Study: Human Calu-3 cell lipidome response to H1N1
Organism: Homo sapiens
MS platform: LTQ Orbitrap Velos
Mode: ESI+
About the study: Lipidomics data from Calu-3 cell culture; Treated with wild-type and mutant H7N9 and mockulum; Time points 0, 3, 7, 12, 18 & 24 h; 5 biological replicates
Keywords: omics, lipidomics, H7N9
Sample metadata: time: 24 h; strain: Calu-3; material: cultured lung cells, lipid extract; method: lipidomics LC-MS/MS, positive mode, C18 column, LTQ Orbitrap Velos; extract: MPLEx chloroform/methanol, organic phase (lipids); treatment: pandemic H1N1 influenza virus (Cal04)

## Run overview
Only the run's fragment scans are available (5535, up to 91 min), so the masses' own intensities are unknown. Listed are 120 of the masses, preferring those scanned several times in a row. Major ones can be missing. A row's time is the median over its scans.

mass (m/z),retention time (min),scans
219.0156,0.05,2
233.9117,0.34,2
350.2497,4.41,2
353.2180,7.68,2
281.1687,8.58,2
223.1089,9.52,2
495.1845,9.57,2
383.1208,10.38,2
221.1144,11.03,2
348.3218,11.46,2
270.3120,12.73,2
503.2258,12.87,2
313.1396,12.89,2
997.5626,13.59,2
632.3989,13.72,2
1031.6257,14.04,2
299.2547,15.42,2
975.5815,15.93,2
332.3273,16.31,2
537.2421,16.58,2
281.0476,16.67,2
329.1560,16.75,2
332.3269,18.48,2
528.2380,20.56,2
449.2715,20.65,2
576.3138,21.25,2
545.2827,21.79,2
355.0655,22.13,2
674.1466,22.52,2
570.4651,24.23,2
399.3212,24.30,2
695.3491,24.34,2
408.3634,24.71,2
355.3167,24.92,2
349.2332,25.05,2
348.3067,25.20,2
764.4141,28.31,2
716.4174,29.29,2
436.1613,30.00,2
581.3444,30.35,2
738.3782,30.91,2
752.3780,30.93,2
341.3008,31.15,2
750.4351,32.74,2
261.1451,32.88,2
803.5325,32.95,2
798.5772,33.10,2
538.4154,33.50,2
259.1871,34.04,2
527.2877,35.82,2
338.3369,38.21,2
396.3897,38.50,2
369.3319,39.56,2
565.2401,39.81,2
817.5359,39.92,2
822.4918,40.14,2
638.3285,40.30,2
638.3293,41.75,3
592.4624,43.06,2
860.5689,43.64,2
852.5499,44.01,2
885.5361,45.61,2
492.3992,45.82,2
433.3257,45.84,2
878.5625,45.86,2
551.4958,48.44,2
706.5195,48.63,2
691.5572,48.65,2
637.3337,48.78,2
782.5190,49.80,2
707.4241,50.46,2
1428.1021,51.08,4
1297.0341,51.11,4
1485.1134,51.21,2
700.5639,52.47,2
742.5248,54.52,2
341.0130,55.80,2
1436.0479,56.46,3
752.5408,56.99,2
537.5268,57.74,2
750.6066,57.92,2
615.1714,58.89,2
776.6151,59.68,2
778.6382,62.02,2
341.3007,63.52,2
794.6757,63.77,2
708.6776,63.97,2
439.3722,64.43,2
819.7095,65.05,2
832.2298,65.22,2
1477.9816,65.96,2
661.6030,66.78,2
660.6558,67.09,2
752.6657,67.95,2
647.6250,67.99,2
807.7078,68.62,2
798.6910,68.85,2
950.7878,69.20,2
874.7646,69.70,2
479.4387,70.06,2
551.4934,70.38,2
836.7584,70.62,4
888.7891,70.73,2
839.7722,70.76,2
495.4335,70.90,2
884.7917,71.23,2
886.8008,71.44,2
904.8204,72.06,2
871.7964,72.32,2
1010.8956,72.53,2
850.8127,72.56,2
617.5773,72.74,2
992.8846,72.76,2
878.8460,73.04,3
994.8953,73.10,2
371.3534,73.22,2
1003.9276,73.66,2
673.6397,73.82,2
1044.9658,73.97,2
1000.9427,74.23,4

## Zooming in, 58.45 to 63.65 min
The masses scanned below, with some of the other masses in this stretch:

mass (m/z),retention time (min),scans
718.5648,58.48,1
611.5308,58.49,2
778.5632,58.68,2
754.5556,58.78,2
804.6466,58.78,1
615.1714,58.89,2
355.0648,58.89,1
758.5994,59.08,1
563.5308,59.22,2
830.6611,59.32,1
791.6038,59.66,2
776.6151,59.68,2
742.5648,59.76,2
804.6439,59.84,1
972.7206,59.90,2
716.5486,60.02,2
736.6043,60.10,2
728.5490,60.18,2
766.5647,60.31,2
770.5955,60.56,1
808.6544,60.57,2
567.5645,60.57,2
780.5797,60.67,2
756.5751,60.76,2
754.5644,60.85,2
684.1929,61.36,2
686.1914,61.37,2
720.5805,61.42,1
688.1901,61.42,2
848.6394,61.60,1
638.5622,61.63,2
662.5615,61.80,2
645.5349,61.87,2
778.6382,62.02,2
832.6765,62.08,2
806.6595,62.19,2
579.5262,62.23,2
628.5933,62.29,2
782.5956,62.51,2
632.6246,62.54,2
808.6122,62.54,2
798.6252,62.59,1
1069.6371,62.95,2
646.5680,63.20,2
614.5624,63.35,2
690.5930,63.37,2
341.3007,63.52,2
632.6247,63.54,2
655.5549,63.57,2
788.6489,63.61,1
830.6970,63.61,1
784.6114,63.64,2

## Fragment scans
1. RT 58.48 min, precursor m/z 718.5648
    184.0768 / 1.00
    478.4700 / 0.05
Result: Tentative composition C40H79NO7P+. The selected precursor is its M+2 isotope peak.

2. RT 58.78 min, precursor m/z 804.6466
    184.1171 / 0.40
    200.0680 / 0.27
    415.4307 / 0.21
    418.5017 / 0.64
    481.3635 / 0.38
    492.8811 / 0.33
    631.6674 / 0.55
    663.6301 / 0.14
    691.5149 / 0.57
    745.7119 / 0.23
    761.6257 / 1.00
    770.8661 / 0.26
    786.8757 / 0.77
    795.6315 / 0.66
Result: Tentative composition C45H91NO8P+.

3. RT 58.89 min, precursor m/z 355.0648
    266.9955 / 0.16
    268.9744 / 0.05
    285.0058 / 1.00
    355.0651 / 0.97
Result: Reads as siloxane background ion. (p = 0.95)

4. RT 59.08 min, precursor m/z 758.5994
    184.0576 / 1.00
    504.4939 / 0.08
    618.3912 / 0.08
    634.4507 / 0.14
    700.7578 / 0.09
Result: Tentative composition C43H83NO7P+. The selected precursor is its M+2 isotope peak.

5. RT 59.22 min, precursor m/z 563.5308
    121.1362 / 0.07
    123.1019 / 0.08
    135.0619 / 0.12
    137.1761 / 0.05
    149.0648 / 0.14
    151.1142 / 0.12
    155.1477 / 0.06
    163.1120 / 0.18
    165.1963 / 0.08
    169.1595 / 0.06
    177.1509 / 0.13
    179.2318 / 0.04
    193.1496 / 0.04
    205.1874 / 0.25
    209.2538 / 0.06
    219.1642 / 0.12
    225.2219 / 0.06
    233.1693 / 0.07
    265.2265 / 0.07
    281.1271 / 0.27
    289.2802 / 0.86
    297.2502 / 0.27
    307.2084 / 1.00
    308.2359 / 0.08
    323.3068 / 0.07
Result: Small ions: 169.1595 C11H21O+, 163.1120 C11H15O+.

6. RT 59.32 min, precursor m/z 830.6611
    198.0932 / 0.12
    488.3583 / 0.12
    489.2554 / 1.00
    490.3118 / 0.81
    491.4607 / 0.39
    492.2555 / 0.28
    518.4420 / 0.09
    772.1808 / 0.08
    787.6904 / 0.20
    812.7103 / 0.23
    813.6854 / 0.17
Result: The ion is C47H93NO8P+. This scan alone may not settle the call.

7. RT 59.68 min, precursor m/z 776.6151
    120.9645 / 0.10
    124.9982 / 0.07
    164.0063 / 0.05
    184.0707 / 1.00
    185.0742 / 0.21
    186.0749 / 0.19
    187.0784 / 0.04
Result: Tentative composition C43H87NO8P+. This scan alone may not settle the call.

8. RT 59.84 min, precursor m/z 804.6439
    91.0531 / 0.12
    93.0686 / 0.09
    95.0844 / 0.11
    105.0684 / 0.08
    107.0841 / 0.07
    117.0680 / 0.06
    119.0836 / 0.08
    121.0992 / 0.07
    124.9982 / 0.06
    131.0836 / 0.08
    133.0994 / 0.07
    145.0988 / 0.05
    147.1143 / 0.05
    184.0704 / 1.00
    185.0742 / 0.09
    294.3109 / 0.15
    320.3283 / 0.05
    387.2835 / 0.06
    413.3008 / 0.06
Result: Tentative composition C45H91NO8P+. This scan alone may not settle the call.

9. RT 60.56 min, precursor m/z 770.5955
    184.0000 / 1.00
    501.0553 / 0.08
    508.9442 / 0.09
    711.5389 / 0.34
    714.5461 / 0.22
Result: Tentative composition C42H84NNaO7P+. The selected precursor is its M+2 isotope peak. (p = 0.53)

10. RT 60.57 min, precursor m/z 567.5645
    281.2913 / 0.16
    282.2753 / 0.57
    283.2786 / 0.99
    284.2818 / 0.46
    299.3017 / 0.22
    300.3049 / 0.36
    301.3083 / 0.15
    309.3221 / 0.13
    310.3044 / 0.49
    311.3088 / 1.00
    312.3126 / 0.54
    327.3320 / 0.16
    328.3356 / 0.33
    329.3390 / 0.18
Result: Tentative composition C36H73N2O2+. The selected precursor is its M+2 isotope peak.

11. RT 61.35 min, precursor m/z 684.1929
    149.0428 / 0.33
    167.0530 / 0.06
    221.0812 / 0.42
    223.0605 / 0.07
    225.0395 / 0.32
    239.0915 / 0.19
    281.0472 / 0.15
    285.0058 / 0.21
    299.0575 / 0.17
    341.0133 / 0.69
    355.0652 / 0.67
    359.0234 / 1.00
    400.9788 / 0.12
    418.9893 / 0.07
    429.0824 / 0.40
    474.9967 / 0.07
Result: Reads as siloxane background ion. (p = 0.95)

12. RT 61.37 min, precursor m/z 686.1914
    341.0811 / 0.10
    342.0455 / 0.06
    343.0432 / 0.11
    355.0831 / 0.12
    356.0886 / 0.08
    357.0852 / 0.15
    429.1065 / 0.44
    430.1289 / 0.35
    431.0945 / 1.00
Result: Tentative composition C29H36NO18+. This scan alone may not settle the call.

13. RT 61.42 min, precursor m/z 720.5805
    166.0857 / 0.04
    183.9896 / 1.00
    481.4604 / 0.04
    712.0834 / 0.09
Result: Tentative composition C40H81NO7P+. The selected precursor is its M+2 isotope peak.

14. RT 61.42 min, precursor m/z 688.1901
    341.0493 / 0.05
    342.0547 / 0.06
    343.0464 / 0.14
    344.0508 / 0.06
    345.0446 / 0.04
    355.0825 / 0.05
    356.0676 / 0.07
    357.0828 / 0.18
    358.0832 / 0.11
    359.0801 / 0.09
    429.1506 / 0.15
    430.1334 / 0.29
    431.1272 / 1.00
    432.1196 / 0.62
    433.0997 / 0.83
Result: Candidate ion formulas, none certain: C32H34NO16+ 0.30.

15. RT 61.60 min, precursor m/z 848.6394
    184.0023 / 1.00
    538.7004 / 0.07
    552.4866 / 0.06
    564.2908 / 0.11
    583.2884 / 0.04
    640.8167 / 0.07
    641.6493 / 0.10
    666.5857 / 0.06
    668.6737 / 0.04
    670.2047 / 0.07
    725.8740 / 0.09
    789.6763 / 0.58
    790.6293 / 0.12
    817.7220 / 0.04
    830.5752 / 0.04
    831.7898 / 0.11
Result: Tentative composition C48H91KNO8+. Another ion of the same compound would help confirm this.

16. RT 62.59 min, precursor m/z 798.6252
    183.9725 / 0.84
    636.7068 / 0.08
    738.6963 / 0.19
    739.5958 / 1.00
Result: Tentative composition C44H88NNaO7P+. The selected precursor is its M+2 isotope peak.

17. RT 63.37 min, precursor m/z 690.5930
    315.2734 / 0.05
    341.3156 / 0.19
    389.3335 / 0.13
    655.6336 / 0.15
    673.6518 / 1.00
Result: Reads as inorganic or metal-containing ion. This scan alone may not settle the call. (p = 0.78)

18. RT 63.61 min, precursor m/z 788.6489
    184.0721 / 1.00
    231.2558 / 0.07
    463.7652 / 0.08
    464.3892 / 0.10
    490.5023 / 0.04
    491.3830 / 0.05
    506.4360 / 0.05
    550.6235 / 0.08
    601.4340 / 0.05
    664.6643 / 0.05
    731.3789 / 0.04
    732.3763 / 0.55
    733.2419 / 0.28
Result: Level 3: PC O-37:1 | C45H90NO7P | [M+H]+. Only the total of carbons and double bonds is known.
Peaks: 506.4360 C28H61NO4P+

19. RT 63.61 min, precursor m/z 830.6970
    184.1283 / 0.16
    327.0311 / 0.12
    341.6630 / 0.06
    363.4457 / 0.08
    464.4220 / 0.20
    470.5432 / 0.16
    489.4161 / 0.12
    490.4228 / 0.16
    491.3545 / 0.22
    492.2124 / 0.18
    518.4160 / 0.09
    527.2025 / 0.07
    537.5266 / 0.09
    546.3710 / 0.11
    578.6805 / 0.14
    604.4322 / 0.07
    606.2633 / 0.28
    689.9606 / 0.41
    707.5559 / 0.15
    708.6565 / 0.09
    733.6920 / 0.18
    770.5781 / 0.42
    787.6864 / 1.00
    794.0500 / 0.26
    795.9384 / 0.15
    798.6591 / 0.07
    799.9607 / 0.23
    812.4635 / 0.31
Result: Tentative composition C48H97NO7P+. This scan alone may not settle the call.

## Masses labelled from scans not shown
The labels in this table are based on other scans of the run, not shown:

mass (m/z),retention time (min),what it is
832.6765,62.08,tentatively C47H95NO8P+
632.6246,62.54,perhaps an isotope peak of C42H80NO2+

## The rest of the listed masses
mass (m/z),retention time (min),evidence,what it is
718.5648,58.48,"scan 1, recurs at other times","perhaps an isotope peak of C40H79NO7P+ (perhaps background, or a peak's tail)"
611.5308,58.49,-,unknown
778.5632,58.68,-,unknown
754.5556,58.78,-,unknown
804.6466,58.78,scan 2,tentatively C45H91NO8P+
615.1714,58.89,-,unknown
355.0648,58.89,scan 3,probably a siloxane background ion
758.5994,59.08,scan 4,perhaps an isotope peak of C43H83NO7P+
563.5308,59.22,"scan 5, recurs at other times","unknown (perhaps background, or a peak's tail)"
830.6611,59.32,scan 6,probably C47H93NO8P+
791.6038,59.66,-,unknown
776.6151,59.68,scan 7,tentatively C43H87NO8P+
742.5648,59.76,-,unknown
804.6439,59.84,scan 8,tentatively C45H91NO8P+
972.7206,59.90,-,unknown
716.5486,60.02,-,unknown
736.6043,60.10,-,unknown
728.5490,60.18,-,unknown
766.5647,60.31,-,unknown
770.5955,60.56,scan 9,perhaps an isotope peak of C42H84NNaO7P+
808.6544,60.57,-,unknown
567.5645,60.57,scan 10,perhaps an isotope peak of C36H73N2O2+
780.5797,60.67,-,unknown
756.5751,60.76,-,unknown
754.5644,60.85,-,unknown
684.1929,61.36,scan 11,probably a siloxane background ion
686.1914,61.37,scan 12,tentatively C29H36NO18+
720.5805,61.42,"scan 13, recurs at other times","perhaps an isotope peak of C40H81NO7P+ (perhaps background, or a peak's tail)"
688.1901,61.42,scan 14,unknown
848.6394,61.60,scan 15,tentatively C48H91KNO8+
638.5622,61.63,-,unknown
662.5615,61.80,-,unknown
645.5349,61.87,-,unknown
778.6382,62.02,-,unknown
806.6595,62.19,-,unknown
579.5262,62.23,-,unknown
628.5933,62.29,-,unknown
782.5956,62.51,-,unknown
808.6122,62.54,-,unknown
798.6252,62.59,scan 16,perhaps an isotope peak of C44H88NNaO7P+
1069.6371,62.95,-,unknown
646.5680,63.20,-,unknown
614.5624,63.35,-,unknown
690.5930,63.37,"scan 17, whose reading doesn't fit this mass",unknown
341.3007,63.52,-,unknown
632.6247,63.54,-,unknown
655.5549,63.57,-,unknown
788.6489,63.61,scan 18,"PC O-37:1, C45H90NO7P [M+H]+"
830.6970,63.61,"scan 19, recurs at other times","tentatively C48H97NO7P+ (perhaps background, or a peak's tail)"
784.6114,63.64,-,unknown